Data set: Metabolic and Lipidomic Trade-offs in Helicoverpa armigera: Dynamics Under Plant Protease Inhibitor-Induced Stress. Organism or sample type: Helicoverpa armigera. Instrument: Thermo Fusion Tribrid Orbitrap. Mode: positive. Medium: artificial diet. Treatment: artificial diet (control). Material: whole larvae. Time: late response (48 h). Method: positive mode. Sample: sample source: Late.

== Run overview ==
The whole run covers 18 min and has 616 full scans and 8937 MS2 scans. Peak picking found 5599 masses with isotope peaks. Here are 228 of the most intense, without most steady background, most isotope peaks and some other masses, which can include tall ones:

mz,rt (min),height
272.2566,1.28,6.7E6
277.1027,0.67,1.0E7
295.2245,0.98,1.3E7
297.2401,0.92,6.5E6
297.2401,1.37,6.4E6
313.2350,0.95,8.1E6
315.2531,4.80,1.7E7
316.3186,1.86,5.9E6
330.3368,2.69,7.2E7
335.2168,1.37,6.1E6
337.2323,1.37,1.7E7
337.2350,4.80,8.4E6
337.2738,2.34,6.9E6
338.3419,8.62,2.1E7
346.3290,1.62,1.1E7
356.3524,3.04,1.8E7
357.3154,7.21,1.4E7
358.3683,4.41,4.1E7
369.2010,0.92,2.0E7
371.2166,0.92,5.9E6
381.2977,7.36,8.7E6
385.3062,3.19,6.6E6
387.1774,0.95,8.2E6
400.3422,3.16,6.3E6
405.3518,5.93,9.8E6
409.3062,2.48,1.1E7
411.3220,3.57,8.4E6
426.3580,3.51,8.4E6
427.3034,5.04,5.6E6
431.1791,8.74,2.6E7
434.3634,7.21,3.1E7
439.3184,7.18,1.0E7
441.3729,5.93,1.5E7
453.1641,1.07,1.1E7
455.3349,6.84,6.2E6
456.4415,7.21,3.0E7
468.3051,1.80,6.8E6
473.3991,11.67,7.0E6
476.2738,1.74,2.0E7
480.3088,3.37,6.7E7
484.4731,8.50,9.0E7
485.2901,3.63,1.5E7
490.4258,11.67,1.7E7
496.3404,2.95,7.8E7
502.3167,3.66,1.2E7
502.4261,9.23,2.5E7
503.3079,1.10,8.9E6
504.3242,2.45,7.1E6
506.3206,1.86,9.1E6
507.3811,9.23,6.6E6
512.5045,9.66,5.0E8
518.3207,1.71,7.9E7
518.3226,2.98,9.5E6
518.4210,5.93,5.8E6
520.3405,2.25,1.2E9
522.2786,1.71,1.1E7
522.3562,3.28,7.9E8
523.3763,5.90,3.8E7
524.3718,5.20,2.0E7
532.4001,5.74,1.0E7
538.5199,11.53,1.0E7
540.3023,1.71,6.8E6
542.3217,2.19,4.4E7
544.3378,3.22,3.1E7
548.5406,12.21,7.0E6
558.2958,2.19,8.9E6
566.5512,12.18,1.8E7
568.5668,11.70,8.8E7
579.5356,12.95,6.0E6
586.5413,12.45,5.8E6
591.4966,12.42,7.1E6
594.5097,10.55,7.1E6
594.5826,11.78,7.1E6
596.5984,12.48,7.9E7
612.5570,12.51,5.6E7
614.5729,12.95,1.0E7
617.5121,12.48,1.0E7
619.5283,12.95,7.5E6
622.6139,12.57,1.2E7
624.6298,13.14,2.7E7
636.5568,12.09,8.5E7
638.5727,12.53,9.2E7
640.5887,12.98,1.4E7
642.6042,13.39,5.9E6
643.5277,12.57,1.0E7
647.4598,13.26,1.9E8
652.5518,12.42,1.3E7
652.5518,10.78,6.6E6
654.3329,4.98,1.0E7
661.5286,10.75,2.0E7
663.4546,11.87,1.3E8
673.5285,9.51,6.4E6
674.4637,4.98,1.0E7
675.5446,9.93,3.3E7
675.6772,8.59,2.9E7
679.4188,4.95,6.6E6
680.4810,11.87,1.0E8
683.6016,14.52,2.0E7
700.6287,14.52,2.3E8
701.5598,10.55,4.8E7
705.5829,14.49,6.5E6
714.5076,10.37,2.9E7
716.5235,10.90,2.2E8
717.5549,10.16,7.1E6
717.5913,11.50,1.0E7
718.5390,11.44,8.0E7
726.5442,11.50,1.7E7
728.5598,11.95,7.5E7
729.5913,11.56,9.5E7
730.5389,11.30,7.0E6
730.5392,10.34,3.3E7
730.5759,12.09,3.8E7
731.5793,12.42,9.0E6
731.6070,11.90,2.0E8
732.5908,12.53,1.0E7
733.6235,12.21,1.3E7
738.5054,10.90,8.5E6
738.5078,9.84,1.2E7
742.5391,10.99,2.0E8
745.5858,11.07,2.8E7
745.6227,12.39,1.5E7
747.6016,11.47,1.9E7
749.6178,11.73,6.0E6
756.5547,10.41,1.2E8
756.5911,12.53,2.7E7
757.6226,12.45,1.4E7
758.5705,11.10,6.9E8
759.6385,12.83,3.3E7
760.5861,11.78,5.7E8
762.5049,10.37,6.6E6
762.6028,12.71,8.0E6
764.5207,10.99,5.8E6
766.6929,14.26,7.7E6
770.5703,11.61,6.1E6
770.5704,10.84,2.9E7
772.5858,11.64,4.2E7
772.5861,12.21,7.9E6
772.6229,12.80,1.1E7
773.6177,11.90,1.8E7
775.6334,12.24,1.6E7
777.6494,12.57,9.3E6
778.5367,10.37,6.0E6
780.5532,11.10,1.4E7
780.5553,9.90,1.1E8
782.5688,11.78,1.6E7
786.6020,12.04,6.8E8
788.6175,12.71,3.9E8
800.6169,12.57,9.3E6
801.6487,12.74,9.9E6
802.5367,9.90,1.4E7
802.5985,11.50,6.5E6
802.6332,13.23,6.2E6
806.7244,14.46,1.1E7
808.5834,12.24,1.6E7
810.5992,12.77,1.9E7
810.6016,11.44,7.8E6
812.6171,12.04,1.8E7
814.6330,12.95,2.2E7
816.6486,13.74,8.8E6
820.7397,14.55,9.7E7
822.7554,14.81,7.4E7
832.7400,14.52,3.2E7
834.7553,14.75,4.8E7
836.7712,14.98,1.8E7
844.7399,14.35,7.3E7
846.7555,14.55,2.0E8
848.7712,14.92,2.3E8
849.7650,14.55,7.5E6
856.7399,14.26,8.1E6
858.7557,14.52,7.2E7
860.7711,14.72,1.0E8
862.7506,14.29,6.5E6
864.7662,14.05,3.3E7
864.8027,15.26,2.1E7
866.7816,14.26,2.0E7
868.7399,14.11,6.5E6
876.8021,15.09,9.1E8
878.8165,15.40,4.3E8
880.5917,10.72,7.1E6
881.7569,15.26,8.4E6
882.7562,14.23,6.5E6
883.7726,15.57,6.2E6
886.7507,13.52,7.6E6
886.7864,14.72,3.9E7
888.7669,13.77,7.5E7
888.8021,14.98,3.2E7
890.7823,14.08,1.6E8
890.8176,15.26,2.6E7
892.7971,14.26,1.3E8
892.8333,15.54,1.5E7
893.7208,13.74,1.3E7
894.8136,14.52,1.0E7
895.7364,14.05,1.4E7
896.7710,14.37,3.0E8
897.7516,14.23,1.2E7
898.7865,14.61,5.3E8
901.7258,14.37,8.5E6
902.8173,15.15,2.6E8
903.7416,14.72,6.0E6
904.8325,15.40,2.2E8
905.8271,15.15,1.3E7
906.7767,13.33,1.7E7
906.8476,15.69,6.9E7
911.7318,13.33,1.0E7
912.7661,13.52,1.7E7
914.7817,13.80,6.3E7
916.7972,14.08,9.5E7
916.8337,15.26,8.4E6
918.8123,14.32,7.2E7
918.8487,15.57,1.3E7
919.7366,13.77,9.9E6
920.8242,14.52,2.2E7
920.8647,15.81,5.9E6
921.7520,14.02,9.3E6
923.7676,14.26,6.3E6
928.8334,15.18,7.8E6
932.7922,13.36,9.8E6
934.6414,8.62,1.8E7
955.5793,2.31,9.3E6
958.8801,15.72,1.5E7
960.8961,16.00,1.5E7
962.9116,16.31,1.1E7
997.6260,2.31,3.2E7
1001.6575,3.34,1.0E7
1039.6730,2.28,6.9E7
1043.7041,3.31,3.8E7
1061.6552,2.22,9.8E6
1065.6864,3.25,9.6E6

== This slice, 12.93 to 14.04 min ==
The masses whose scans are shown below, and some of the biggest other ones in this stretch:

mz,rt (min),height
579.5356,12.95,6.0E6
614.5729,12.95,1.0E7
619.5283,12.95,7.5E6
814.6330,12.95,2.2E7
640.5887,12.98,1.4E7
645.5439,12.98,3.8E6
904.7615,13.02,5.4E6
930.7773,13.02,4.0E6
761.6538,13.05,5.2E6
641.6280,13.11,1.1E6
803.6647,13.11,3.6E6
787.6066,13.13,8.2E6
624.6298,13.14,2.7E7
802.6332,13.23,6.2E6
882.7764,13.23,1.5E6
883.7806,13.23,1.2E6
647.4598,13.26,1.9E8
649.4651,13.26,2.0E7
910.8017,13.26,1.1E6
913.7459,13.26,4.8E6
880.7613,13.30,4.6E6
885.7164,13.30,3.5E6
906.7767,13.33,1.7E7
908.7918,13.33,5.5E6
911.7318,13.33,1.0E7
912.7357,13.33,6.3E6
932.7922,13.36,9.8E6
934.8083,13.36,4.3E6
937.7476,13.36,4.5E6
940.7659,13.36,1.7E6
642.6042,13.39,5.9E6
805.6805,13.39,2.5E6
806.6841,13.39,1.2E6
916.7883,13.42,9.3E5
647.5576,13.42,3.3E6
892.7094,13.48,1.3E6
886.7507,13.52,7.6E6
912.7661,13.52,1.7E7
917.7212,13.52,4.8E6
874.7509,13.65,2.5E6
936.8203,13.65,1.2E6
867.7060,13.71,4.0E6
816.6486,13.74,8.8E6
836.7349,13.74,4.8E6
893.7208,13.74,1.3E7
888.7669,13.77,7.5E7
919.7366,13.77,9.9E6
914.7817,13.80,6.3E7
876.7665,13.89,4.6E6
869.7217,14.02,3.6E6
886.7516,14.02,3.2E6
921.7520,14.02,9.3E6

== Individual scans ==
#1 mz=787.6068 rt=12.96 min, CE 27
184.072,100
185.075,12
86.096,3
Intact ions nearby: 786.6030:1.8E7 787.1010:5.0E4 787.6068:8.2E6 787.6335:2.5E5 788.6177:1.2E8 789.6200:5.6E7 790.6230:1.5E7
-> Best ion formula, uncertain: C44H85NO8P+. What was isolated is the M+1 isotope of that ion. (p = 0.72)

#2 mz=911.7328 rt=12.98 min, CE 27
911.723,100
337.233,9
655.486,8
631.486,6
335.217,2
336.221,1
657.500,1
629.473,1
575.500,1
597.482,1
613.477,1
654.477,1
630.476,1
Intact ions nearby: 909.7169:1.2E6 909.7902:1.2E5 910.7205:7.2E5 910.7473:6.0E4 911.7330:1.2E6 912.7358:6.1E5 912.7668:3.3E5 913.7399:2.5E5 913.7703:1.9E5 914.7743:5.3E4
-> Best ion formula, uncertain: C55H100NaO8+.
Annotated peaks:
335.217 C18H32NaO4+
337.233 C18H34NaO4+
631.486 C37H68NaO6+
655.486 C39H68NaO6+
657.500 C39H70NaO6+
911.723 C55H100NaO8+ (precursor)

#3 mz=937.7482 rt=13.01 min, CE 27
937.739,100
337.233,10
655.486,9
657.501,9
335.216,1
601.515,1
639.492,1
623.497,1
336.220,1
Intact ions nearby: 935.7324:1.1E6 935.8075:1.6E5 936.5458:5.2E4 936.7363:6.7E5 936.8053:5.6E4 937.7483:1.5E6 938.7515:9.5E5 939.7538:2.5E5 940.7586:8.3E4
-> Best ion formula, uncertain: C57H102NaO8+.
Annotated peaks:
335.216 C18H32NaO4+
337.233 C18H34NaO4+
623.497 C39H68NaO4+
655.486 C39H68NaO6+
657.501 C39H70NaO6+
937.739 C57H102NaO8+ (precursor)

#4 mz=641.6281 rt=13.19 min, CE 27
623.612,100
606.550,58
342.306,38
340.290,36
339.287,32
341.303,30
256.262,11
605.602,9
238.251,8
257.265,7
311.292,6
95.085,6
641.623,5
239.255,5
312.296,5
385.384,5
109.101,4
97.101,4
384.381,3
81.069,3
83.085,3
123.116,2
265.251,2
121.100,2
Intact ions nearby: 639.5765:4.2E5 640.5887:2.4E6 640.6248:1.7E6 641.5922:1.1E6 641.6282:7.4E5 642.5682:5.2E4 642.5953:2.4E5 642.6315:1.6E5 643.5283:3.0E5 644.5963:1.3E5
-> Ion formula C40H82NO4+; adduct and structure open. What was isolated is the M+1 isotope of that ion. The spectrum may be mixed.

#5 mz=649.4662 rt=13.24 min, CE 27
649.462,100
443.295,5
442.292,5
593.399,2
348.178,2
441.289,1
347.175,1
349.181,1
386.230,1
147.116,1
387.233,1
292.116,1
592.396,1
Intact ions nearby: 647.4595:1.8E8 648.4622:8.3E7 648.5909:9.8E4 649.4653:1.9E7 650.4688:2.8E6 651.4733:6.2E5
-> Best ion formula, uncertain: C42H64O3P+. What was isolated is the M+2 isotope of that ion.

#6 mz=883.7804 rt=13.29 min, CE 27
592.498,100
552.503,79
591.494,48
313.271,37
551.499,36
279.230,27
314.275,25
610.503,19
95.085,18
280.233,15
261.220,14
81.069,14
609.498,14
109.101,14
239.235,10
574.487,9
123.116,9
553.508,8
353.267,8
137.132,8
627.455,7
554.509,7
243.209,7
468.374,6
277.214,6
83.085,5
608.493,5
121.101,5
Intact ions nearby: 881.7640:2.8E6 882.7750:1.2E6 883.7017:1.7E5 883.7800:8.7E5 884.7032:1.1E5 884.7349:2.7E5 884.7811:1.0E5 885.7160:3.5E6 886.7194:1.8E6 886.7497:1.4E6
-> Best ion formula, uncertain: C53H104NO8+. What was isolated is the M+1 isotope of that ion.

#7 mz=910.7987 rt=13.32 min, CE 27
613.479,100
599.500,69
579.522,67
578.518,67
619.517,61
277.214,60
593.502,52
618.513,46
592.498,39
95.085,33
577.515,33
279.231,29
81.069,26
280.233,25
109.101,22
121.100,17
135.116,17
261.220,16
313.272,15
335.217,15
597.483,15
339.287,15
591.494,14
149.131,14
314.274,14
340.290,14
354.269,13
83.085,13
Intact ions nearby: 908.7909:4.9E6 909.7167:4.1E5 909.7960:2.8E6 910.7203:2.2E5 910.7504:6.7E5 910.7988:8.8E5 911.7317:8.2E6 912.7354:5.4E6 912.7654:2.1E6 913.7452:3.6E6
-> Ion formula C55H106NO8+; adduct and structure open. What was isolated is the M+2 isotope of that ion. The spectrum may be mixed.

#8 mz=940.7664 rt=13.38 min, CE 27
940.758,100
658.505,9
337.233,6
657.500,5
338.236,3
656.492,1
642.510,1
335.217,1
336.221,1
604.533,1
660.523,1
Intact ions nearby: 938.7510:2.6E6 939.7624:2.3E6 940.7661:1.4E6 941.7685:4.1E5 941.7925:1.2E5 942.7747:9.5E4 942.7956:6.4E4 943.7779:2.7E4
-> Best ion formula, uncertain: C57H104NaO8+. What was isolated is the M+1 isotope of that ion. (p = 0.80)

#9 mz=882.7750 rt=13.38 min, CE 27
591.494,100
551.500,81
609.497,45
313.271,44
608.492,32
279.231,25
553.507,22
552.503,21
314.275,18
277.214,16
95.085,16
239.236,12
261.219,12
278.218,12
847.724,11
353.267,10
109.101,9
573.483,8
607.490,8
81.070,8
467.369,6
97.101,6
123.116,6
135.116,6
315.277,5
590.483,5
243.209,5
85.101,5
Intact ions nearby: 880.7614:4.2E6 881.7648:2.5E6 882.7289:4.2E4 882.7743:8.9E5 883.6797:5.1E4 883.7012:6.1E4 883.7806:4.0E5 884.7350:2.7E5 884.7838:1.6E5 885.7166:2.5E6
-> Best ion formula, uncertain: C53H104NO8+.

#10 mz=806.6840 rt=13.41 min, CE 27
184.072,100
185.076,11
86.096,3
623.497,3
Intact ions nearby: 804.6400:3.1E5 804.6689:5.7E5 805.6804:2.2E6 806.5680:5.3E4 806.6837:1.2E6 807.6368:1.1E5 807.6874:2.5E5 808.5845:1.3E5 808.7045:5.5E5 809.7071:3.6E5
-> Likely the lipid SM 40:0;O3 (C45H93N2O7P, [M+H]+). What was isolated is the M+1 isotope of that ion. (p = 0.78)

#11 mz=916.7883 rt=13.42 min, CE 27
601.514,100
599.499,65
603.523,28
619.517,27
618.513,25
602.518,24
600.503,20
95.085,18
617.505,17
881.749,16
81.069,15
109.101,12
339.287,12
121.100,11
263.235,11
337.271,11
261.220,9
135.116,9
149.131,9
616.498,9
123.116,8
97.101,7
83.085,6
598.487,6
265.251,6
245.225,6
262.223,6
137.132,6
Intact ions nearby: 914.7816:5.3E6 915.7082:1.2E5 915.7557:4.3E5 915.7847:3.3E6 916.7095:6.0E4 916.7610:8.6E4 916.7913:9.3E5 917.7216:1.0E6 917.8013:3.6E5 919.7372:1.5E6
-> Best ion formula, uncertain: C57H104NO7+.

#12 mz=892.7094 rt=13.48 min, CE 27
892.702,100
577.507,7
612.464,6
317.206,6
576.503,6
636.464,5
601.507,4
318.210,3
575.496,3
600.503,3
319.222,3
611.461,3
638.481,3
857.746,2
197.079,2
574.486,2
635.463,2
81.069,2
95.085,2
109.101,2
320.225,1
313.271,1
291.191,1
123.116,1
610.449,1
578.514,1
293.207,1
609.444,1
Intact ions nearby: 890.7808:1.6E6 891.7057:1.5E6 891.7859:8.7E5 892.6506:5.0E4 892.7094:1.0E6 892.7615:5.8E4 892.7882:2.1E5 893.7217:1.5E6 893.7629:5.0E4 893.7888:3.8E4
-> Best ion formula, uncertain: C55H96NaO7+. What was isolated is the M+1 isotope of that ion.

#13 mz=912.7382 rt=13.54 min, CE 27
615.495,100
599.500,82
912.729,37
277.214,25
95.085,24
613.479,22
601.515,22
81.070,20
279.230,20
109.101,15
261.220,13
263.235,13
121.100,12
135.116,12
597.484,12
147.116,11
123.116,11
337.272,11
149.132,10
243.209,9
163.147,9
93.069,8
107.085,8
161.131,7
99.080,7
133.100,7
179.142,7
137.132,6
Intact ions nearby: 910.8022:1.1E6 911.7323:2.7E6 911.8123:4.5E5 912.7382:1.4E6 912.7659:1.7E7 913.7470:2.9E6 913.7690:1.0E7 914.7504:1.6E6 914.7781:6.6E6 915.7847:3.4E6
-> Best ion formula, uncertain: C55H100NaO8+. The spectrum may be mixed.

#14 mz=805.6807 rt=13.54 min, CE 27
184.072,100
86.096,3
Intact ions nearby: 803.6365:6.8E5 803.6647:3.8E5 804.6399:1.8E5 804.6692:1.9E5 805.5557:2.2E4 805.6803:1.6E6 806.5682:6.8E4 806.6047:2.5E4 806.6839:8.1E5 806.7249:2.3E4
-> Ion C45H94N2O7P+, likely [M+H]+ of C45H93N2O7P; structure open. (p = 0.84).
Annotated peaks:
184.072 C5H15NO4P+

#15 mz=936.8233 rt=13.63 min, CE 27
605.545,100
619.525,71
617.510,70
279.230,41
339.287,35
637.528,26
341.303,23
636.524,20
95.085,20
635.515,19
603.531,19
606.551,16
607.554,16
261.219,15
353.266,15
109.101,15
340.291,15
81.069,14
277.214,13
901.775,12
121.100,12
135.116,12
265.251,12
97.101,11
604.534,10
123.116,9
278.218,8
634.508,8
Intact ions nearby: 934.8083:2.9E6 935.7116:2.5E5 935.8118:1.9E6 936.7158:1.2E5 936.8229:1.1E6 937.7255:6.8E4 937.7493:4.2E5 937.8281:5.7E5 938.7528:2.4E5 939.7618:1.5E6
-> Best ion formula, uncertain: C57H110NO8+.
Annotated peaks:
81.069 C6H9+
95.085 C7H11+
97.101 C7H13+
109.101 C8H13+
121.100 C9H13+
123.116 C9H15+
135.116 C10H15+
261.219 C18H29O+
265.251 C18H33O+
277.214 C18H29O2+
279.230 C18H31O2+
339.287 C21H39O3+
341.303 C21H41O3+
353.266 C21H37O4+
603.531 C39H71O4+
605.545 C39H73O4+
619.525 C39H71O5+

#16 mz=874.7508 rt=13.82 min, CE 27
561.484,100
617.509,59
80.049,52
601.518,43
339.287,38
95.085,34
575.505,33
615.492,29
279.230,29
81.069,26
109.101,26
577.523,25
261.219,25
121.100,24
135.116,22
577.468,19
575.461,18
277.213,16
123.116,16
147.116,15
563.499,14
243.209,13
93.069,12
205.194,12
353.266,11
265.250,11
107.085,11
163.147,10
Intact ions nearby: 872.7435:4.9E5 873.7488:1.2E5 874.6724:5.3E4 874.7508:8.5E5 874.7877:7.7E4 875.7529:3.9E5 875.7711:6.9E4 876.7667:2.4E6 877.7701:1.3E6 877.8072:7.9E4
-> Best ion formula, uncertain: C54H100NO7+. (p = 0.80). Class: Glycerolipids.
Annotated peaks:
81.069 C6H9+
93.069 C7H9+
95.085 C7H11+
107.085 C8H11+
109.101 C8H13+
121.100 C9H13+
123.116 C9H15+
135.116 C10H15+
147.116 C11H15+
163.147 C12H19+
205.194 C15H25+
243.209 C18H27+
261.219 C18H29O+
265.250 C18H33O+
279.230 C18H31O2+
339.287 C21H39O3+
353.266 C21H37O4+
561.484 C36H65O4+
563.499 C36H67O4+
575.461 C36H63O5+
577.468 C35H63NO5+•
601.518 C39H69O4+
615.492 C39H67O5+
617.509 C39H69O5+

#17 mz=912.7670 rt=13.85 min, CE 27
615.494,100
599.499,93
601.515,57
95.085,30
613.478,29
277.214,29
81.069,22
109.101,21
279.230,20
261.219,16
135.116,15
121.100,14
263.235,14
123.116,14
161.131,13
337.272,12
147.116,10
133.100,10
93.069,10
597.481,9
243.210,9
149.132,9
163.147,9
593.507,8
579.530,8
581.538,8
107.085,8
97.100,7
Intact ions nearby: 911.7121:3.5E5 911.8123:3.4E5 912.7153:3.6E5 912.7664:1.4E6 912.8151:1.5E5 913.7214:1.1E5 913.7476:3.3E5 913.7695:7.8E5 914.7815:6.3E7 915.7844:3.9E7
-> Best ion formula, uncertain: C57H102NO7+.
Annotated peaks:
81.069 C6H9+
93.069 C7H9+
95.085 C7H11+
97.100 C7H13+
107.085 C8H11+
109.101 C8H13+
121.100 C9H13+
123.116 C9H15+
133.100 C10H13+
135.116 C10H15+
147.116 C11H15+
149.132 C11H17+
161.131 C12H17+
163.147 C12H19+
243.210 C18H27+
261.219 C18H29O+
263.235 C18H31O+
277.214 C18H29O2+
279.230 C18H31O2+
337.272 C21H37O3+
579.530 C37H71O4+
599.499 C39H67O4+
601.515 C39H69O4+
613.478 C39H65O5+
615.494 C39H67O5+

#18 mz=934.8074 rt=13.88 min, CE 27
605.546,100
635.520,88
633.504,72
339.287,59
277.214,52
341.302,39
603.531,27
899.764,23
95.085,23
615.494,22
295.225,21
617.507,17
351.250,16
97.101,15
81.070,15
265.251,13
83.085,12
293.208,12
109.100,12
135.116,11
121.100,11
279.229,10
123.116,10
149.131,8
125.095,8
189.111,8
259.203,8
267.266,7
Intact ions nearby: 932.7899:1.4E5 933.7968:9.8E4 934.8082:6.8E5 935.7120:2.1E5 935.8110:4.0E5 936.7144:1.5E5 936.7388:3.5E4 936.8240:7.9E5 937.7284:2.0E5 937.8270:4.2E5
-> Best ion formula, uncertain: C57H108NO8+.
Annotated peaks:
81.070 C6H9+
83.085 C6H11+
95.085 C7H11+
97.101 C7H13+
109.100 C8H13+
121.100 C9H13+
123.116 C9H15+
125.095 C8H13O+
135.116 C10H15+
149.131 C11H17+
189.111 C9H17O4+
259.203 C18H27O+
265.251 C18H33O+
267.266 C18H35O+
277.214 C18H29O2+
295.225 C18H31O3+
339.287 C21H39O3+
341.302 C21H41O3+
351.250 C21H35O4+
603.531 C39H71O4+
605.546 C39H73O4+
633.504 C39H69O6+
635.520 C39H71O6+
899.764 C57H103O7+ (H2O + NH3 lost)

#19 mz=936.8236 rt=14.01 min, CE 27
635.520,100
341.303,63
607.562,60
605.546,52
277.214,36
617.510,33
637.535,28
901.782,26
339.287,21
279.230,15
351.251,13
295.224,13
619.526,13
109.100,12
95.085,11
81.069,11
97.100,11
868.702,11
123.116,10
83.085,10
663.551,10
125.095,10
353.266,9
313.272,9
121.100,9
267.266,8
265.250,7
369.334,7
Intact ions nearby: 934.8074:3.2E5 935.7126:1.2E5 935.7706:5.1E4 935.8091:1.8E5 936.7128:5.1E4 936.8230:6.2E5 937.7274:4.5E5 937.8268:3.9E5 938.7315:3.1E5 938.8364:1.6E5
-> Best ion formula, uncertain: C57H110NO8+.
Annotated peaks:
81.069 C6H9+
83.085 C6H11+
95.085 C7H11+
97.100 C7H13+
109.100 C8H13+
121.100 C9H13+
123.116 C9H15+
125.095 C8H13O+
265.250 C18H33O+
267.266 C18H35O+
277.214 C18H29O2+
279.230 C18H31O2+
295.224 C18H31O3+
313.272 C19H37O3+
339.287 C21H39O3+
341.303 C21H41O3+
351.251 C21H35O4+
353.266 C21H37O4+
369.334 C23H45O3+
605.546 C39H73O4+
607.562 C39H75O4+
619.526 C39H71O5+
635.520 C39H71O6+
637.535 C39H73O6+
663.551 C41H75O6+
901.782 C57H105O7+ (H2O + NH3 lost)

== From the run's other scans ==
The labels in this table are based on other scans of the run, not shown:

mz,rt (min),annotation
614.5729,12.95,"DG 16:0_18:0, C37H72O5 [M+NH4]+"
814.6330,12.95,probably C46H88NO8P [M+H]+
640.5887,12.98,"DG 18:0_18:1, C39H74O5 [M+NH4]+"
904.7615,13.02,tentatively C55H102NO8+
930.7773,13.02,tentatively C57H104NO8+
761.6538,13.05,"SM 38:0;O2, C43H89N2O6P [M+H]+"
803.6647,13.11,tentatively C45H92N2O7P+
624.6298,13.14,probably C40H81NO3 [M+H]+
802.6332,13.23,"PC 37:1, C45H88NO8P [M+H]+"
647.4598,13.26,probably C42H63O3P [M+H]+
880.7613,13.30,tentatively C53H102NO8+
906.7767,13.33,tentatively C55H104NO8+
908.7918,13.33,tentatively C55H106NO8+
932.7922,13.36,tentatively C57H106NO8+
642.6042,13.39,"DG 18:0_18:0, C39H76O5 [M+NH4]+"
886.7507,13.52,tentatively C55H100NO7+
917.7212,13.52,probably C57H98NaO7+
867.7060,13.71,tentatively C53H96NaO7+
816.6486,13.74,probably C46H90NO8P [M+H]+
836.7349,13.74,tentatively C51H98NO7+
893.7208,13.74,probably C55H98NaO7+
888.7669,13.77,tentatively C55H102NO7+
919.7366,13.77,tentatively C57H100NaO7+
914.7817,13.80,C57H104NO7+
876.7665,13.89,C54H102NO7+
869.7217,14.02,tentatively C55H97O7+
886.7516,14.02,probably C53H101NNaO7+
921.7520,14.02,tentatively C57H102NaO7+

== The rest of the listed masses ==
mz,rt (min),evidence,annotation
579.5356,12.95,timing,probably [M+H-H2O]+ of the molecule that gives 614.5729 (DG 16:0_18:0)
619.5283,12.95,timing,probably [M+Na]+ of the molecule that gives 614.5729 (DG 16:0_18:0)
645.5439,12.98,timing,probably [M+Na]+ of the molecule that gives 640.5887 (DG 18:0_18:1)
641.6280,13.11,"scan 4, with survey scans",probably an isotope peak of 640.6246
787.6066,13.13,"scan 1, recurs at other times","perhaps an isotope peak of C44H85NO8P+ (perhaps background, or a peak's tail)"
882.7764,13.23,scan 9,tentatively C53H104NO8+
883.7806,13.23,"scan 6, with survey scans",probably an isotope peak of 882.7764
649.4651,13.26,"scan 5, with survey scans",probably an isotope peak of 647.4598
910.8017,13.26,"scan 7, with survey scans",probably an isotope peak of 908.7918
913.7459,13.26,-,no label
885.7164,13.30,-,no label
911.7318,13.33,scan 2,tentatively C55H100NaO8+
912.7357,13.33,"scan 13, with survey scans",probably an isotope peak of 911.7318
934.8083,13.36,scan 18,tentatively C57H108NO8+
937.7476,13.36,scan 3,tentatively C57H102NaO8+
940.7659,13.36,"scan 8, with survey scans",probably an isotope peak of 939.7625
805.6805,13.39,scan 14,probably C45H93N2O7P [M+H]+
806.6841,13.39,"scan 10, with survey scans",probably an isotope peak of 805.6805
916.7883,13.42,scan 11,perhaps an isotope peak of C57H104NO7+
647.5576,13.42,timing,probably [M+Na]+ of the molecule that gives 642.6042 (DG 18:0_18:0)
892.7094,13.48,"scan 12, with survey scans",probably an isotope peak of 891.7060
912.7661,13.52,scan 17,tentatively C57H102NO7+
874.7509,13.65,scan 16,tentatively C54H100NO7+
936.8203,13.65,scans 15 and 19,tentatively C57H110NO8+

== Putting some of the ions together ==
- At 12.95 min, 3 masses probably come from one molecule, DG 16:0_18:0 (C37H72O5): 614.5729 [M+NH4]+, 619.5283 [M+Na]+ and 579.5356 [M+H-H2O]+.
- At 12.98 min, 2 masses probably come from one molecule, DG 18:0_18:1 (C39H74O5): 640.5887 [M+NH4]+ and 645.5439 [M+Na]+.
- At 13.39 min, 2 masses probably come from one molecule, DG 18:0_18:0 (C39H76O5): 642.6042 [M+NH4]+ and 647.5576 [M+Na]+.